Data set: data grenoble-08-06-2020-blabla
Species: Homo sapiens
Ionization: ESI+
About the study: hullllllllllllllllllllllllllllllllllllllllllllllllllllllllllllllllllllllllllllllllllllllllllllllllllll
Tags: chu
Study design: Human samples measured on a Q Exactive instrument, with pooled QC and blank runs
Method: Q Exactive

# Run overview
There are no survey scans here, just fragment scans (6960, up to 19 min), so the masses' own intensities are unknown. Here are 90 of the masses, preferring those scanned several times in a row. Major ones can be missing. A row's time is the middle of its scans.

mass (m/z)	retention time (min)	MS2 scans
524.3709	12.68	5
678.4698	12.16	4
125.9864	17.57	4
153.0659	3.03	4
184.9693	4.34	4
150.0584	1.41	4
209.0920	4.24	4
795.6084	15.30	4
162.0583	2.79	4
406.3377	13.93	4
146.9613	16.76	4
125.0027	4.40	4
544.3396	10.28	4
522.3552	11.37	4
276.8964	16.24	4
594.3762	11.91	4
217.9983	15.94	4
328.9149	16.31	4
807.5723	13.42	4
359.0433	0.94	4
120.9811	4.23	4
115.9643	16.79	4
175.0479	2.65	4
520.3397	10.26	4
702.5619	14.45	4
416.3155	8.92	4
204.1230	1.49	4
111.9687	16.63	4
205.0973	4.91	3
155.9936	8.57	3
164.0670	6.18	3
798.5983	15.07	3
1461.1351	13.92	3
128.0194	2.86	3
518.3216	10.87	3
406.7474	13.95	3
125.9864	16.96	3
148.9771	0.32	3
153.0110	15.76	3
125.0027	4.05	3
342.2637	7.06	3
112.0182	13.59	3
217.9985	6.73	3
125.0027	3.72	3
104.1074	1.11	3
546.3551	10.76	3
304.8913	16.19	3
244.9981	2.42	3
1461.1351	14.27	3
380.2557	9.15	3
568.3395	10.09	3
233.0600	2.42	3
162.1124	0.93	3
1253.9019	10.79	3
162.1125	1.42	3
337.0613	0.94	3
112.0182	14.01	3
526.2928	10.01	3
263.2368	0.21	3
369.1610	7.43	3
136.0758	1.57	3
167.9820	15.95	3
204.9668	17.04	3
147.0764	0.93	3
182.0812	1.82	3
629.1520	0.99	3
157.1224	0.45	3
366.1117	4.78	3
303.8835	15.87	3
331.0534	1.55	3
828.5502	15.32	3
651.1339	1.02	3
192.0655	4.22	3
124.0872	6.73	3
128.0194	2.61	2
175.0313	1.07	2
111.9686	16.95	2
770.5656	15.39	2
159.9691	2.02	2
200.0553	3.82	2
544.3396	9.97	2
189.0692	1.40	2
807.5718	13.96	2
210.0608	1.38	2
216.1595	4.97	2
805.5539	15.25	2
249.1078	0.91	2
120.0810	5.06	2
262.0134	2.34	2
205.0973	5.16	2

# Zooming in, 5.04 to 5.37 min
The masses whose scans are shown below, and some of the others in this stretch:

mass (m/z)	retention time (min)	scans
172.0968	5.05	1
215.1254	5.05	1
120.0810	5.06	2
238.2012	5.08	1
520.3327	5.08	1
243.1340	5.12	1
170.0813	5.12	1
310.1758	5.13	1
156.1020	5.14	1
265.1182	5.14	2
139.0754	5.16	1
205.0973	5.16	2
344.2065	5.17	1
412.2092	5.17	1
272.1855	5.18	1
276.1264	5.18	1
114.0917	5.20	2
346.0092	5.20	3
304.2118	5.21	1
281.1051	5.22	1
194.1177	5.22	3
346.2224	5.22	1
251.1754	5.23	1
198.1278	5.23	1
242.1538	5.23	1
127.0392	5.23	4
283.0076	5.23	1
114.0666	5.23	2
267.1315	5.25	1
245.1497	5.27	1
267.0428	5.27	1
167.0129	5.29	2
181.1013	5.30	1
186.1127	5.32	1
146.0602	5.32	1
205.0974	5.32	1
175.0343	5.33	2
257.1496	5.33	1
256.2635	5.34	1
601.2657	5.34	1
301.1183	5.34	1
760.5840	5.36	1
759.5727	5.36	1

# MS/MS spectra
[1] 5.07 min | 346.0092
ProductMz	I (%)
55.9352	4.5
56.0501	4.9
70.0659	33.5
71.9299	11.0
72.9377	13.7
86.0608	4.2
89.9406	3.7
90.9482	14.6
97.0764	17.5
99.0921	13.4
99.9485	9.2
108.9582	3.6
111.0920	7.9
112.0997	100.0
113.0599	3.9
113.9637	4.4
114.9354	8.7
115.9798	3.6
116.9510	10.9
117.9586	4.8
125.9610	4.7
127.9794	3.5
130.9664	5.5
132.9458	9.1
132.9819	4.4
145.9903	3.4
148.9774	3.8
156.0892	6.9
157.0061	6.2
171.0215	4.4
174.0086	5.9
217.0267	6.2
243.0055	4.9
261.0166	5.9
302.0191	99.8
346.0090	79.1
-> Reads as iron adduct ion (FeC10H14N2O8+).

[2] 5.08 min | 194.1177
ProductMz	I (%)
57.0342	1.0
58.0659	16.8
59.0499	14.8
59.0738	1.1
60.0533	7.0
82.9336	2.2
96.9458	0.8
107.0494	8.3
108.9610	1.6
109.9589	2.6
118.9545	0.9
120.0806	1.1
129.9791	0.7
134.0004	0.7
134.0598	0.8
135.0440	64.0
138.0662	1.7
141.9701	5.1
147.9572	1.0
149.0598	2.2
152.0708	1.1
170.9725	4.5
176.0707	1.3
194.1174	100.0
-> [M]+ of C11H16NO2; best candidate, uncertain: (4-carboxyphenyl)methyl-trimethylazanium, C[N+](C)(C)Cc1ccc(C(=O)O)cc1.
Chance of each structure for C11H16NO2 [M]+:
  0.54 (4-carboxyphenyl)methyl-trimethylazanium, C[N+](C)(C)Cc1ccc(C(=O)O)cc1
  0.06 (3-carboxyphenyl)methyl-trimethylazanium, C[N+](C)(C)Cc1cccc(C(=O)O)c1
  0.40 not listed
Assigned peaks:
  58.0659 = C3H8N+
  59.0499 = C3H7O+
  107.0494 = C7H7O+
  135.0440 = C8H7O2+
  194.1174 = C11H16NO2+ precursor

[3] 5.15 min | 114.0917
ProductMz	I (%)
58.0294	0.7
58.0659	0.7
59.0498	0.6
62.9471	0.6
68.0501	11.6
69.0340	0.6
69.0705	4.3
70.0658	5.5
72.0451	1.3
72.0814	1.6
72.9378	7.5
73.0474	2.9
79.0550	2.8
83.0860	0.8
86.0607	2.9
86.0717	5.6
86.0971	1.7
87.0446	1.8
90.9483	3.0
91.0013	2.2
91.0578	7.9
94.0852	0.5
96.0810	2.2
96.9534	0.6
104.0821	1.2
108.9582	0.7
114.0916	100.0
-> [M+H]+ of C6H11NO; best candidate, uncertain: Caprolactam, OC1=NCCCCC1.
Chance of each structure for C6H11NO [M+H]+:
  0.63 Caprolactam, OC1=NCCCCC1
  0.37 not listed
Assigned peaks:
  58.0294 = C2H4NO+
  58.0659 = C3H8N+
  59.0498 = C3H7O+
  68.0501 = C4H6N+
  69.0340 = C4H5O+
  69.0705 = C5H9+
  70.0658 = C4H8N+
  72.0451 = C3H6NO+
  72.0814 = C4H10N+
  79.0550 = C6H7+
  86.0607 = C4H8NO+
  86.0971 = C5H12N+
  96.0810 = C6H10N+
  114.0916 = C6H12NO+ precursor

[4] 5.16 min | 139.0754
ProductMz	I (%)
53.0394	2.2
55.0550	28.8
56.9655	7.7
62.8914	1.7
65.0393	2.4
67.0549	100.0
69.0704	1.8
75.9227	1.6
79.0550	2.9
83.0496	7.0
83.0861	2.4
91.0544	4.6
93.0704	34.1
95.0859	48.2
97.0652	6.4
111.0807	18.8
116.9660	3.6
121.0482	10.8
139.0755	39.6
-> Composition C8H11O2+; not identified further.
Assigned peaks:
  55.0550 = C4H7+
  67.0549 = C5H7+
  83.0496 = C5H7O+
  91.0544 = C7H7+
  93.0704 = C7H9+
  95.0859 = C7H11+
  97.0652 = C6H9O+
  111.0807 = C7H11O+
  139.0755 = C8H11O2+ precursor

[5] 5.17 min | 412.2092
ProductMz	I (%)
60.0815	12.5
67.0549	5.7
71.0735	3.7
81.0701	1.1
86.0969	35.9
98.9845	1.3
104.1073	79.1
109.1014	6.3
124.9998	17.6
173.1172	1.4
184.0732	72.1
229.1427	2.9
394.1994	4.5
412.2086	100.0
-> A weak lead: LPC 9:1;O, C17H34NO8P, [M+H]+.
Assigned peaks:
  60.0815 = C3H10N+
  67.0549 = C5H7+
  86.0969 = C5H12N+
  104.1073 = C5H14NO+
  109.1014 = C8H13+
  124.9998 = C2H6O4P+
  184.0732 = C5H15NO4P+
  394.1994 = C17H33NO7P+
  412.2086 = C17H35NO8P+ precursor

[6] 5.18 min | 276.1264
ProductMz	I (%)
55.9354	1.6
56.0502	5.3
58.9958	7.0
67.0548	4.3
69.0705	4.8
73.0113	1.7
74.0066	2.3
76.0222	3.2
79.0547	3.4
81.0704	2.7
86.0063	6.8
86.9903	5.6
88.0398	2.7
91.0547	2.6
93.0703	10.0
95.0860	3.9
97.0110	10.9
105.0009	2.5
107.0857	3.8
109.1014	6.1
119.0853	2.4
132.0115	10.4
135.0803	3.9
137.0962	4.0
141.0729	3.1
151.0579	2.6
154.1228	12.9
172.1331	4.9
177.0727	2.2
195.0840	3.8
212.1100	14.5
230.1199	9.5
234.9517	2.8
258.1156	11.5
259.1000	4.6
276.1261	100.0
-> Composition C12H22NO4S+; not identified further.
Assigned peaks:
  56.0502 = C3H6N+
  58.9958 = C2H3S+
  67.0548 = C5H7+
  69.0705 = C5H9+
  73.0113 = C3H5S+
  74.0066 = C2H4NS+
  76.0222 = C2H6NS+
  79.0547 = C6H7+
  81.0704 = C6H9+
  86.0063 = C3H4NS+
  86.9903 = C3H3OS+
  88.0398 = C3H6NO2+
  91.0547 = C7H7+
  93.0703 = C7H9+
  95.0860 = C7H11+
  97.0110 = C5H5S+
  105.0009 = C3H5O2S+
  107.0857 = C8H11+
  109.1014 = C8H13+
  119.0853 = C9H11+
  132.0115 = C4H6NO2S+
  135.0803 = C9H11O+
  137.0962 = C9H13O+
  141.0729 = C8H13S+
  151.0579 = C9H11S+
  154.1228 = C9H16NO+
  172.1331 = C9H18NO2+
  195.0840 = C11H15OS+
  259.1000 = C12H19O4S+
  276.1261 = C12H22NO4S+ precursor

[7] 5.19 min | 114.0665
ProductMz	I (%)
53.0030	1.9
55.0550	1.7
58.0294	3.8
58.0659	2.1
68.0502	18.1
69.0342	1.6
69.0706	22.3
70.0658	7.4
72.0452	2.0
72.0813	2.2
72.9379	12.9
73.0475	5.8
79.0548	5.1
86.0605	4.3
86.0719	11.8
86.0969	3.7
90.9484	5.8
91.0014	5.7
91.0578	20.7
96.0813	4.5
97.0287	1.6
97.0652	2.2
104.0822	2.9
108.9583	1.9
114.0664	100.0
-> Composition C4H8N3O+; not identified further. This scan alone may not settle the call.

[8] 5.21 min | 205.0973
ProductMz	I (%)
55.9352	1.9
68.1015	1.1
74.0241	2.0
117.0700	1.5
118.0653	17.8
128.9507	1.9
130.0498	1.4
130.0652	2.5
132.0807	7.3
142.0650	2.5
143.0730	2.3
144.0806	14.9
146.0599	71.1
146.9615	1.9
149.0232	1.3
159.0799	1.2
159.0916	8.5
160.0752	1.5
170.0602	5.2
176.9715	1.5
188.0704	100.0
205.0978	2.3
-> Likely Tryptophan, NC(Cc1c[nH]c2ccccc12)C(=O)O (C11H12N2O2, [M+H]+). Likely class: Indoles and derivatives.
Chance of each structure for C11H12N2O2 [M+H]+:
  0.83 Tryptophan, NC(Cc1c[nH]c2ccccc12)C(=O)O
  0.17 not listed
Assigned peaks:
  118.0653 = C8H8N+ (piece *c1c[nH]c2ccccc12)
  132.0807 = C9H10N+ (piece *Cc1c[nH]c2ccccc12)
  144.0806 = C10H10N+
  146.0599 = C9H8NO+
  159.0916 = C10H11N2+ tryptophan immonium
  170.0602 = C11H8NO+
  188.0704 = C11H10NO2+
  205.0978 = C11H13N2O2+ precursor

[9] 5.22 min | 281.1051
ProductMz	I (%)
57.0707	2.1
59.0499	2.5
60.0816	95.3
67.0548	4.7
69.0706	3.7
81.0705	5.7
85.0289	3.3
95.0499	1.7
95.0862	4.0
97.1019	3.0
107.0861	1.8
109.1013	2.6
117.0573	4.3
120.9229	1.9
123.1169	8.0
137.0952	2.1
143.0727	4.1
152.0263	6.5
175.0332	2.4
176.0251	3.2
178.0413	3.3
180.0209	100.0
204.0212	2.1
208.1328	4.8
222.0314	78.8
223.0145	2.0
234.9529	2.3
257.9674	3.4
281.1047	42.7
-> Ion C14H18ClN2O2+, likely [M]+ of C14H18ClN2O2; structure open.
Chance of each structure for C14H18ClN2O2 [M]+:
  0.07 C[N+](C)(C)C(Cc1c[nH]c2ccc(Cl)cc12)C(=O)O (in silico)
  0.05 C[N+](C)(C)C(Cc1c[nH]c2c(Cl)cccc12)C(=O)O (in silico)
  0.88 not listed
Assigned peaks:
  60.0816 = C3H10N+
  67.0548 = C5H7+
  81.0705 = C6H9+
  95.0862 = C7H11+
  123.1169 = C9H15+
  152.0263 = C8H7ClN+
  180.0209 = C9H7ClNO+
  222.0314 = C11H9ClNO2+
  281.1047 = C14H18ClN2O2+ precursor

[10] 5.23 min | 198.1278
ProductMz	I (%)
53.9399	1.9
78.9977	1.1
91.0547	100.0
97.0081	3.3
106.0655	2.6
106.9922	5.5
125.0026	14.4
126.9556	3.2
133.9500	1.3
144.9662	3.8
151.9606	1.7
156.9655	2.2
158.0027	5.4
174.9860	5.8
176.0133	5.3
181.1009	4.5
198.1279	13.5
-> Best ion formula, uncertain: C14H16N+. Another ion of the same compound would help confirm this.
Assigned peaks:
  91.0547 = C7H7+
  181.1009 = C14H13+
  198.1279 = C14H16N+ precursor

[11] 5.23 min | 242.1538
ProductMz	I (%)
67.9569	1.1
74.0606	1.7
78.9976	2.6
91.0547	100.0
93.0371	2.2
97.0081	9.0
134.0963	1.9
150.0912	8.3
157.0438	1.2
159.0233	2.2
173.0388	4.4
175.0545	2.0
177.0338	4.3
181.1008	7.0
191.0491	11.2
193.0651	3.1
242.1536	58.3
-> Tentative formulas, best first: C16H20NO+ 0.70. Top candidate: [M+H]+ of C16H19NO. Under C16H20NO+: fragments: 181.1008 C14H13+, 150.0912 C9H12NO+, 91.0547 C7H7+. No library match.

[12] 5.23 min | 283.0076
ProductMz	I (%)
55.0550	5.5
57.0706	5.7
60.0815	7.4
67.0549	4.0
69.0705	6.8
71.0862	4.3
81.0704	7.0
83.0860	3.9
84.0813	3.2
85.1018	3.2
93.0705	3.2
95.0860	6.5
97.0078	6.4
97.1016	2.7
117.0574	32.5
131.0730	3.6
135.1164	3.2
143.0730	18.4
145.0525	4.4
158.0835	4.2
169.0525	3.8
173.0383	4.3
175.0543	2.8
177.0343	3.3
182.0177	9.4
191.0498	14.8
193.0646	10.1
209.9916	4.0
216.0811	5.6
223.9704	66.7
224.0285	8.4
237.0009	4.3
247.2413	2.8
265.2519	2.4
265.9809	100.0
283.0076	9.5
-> Composition C11H12BrN2O2+; not identified further.

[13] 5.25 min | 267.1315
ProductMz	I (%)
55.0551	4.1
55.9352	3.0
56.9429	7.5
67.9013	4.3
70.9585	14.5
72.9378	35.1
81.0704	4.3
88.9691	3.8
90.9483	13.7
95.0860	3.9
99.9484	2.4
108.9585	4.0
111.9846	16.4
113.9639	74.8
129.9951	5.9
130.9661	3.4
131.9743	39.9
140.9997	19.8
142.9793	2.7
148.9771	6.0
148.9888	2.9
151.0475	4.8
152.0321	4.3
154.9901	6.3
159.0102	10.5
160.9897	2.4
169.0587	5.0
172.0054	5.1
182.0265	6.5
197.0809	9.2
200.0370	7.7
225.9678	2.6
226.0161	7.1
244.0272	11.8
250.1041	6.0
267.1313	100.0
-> Best ion formula, uncertain: C11H20N2NaO4+. Some main peaks are unassigned, so the spectrum may be mixed.

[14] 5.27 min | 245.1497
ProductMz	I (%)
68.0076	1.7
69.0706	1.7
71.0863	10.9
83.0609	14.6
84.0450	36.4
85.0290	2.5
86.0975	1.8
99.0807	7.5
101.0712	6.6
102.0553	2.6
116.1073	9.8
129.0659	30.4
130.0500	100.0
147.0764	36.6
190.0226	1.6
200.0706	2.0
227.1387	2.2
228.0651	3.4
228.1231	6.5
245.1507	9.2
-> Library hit: CCCCCC(=O)NC(CCC(N)=O)C(=O)O; C11H20N2O4; [M+H]+. A positional isomer or stereoisomer could give the same spectrum.
Assigned peaks:
  71.0863 = C5H11+ (piece *CCCCC)
  83.0609 = C4H7N2+
  84.0450 = C4H6NO+
  99.0807 = C6H11O+ (piece *C(=O)CCCCC)
  101.0712 = C4H9N2O+
  102.0553 = C4H8NO2+
  116.1073 = C6H14NO+ (piece *NC(=O)CCCCC)
  129.0659 = C5H9N2O2+
  130.0500 = C5H8NO3+ (piece *C(CCC(N)=O)C(=O)O)
  147.0764 = C5H11N2O3+ (piece *NC(CCC(N)=O)C(=O)O)
  228.1231 = C11H18NO4+
  245.1507 = C11H21N2O4+ precursor

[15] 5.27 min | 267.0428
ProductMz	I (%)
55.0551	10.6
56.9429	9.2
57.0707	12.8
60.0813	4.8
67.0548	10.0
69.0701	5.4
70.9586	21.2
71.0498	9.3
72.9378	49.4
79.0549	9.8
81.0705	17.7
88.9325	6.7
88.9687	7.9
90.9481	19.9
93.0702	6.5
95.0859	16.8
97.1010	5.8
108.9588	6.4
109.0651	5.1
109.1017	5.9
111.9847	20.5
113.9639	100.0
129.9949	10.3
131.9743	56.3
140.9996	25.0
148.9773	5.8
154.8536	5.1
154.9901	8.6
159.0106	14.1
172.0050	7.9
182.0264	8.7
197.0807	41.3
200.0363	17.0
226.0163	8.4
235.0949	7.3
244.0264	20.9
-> Reads as iron adduct ion (FeC10H15N2O3+).

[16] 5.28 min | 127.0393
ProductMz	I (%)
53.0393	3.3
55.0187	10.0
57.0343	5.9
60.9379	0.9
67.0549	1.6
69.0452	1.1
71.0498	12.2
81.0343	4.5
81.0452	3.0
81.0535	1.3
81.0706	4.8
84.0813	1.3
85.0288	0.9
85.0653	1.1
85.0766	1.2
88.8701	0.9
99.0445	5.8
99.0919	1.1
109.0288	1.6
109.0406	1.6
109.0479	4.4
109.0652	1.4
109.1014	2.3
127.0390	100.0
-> Mass differences fit H2O to 109.0288, CO to 99.0445, CH2O2 to 81.0343, C2H2O3 to 53.0393. Low-mass fragments fit 109.0288 C6H5O2+, 99.0445 C5H7O2+, 85.0288 C4H5O2+, 81.0452 C4H5N2+, 81.0343 C5H5O+, 71.0498 C4H7O+, 69.0452 C3H5N2+, 67.0549 C5H7+, 53.0393 C4H5+. No confident formula. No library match.

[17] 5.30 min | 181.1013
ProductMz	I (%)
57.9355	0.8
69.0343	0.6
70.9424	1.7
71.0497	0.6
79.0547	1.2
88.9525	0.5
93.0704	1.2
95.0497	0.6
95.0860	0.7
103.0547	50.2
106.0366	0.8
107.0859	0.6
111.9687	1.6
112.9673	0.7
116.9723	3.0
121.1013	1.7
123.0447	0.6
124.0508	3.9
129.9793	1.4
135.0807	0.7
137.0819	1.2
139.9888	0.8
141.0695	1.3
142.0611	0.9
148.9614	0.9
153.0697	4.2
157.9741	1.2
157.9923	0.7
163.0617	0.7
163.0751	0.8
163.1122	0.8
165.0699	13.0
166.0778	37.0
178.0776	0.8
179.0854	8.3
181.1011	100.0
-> Best ion formula, uncertain: C14H13+. Possibly formed in the source.
Assigned peaks:
  103.0547 = C8H7+
  153.0697 = C12H9+
  165.0699 = C13H9+
  166.0778 = C13H10+•
  181.1011 = C14H13+ precursor

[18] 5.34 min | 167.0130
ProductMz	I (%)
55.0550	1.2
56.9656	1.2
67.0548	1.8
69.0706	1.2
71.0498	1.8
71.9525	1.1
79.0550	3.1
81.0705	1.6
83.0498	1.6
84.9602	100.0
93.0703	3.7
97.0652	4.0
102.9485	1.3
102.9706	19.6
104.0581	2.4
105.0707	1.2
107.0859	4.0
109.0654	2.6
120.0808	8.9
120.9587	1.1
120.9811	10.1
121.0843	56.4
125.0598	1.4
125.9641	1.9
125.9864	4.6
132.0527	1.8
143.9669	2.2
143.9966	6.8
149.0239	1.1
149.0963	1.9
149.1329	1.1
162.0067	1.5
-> Reads as inorganic or metal-containing ion. This scan alone may not settle the call.

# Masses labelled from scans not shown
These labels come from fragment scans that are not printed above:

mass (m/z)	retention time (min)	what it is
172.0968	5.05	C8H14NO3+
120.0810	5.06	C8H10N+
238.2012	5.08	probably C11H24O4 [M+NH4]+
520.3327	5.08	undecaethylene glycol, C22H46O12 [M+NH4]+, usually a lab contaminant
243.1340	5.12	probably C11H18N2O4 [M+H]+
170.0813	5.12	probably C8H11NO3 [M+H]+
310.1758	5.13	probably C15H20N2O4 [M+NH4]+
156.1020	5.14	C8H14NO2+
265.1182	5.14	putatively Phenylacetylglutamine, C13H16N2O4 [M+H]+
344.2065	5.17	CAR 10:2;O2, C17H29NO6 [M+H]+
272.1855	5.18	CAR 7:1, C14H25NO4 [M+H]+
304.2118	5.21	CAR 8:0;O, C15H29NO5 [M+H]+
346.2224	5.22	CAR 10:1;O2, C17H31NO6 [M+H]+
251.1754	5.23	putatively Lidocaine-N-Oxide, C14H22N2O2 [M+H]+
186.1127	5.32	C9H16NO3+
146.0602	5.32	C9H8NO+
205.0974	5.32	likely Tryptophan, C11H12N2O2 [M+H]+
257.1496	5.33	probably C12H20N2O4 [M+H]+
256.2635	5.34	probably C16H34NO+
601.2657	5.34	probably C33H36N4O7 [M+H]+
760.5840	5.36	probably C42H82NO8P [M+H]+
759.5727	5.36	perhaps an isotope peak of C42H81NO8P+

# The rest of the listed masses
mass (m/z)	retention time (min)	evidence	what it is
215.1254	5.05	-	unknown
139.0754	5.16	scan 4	C8H11O2+
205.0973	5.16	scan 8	likely Tryptophan, C11H12N2O2 [M+H]+
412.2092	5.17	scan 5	tentatively LPC 9:1;O, C17H34NO8P [M+H]+
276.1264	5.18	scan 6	C12H22NO4S+
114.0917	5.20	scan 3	tentatively Caprolactam, C6H11NO [M+H]+, usually a lab contaminant
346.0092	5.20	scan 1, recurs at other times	probably an iron adduct ion (perhaps background, or a peak's tail)
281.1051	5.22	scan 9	probably C14H18ClN2O2 [M]+
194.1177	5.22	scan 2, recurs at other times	tentatively (4-carboxyphenyl)methyl-trimethylazanium, C11H16NO2 [M]+, usually a lab contaminant (perhaps background, or a peak's tail)
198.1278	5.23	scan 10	tentatively C14H16N+
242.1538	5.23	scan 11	unknown
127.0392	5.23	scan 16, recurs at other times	unknown (perhaps background, or a peak's tail)
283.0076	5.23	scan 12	probably C11H12BrN2O2+
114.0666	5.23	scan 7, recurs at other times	probably C4H8N3O+ (perhaps background, or a peak's tail)
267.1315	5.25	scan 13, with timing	probably [M+Na]+ of the molecule that gives 245.1497 (putatively CCCCCC(=O)NC(CCC(N)=O)C(=O)O)
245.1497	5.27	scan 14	putatively CCCCCC(=O)NC(CCC(N)=O)C(=O)O, C11H20N2O4 [M+H]+
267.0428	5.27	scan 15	probably an iron adduct ion
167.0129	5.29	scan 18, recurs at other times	probably an inorganic or metal-containing ion (perhaps background, or a peak's tail)
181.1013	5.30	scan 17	tentatively C14H13+
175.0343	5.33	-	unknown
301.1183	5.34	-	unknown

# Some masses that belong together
- At 5.27 min, 2 masses probably come from one molecule, putatively CCCCCC(=O)NC(CCC(N)=O)C(=O)O (C11H20N2O4): 245.1497 [M+H]+ and 267.1315 [M+Na]+.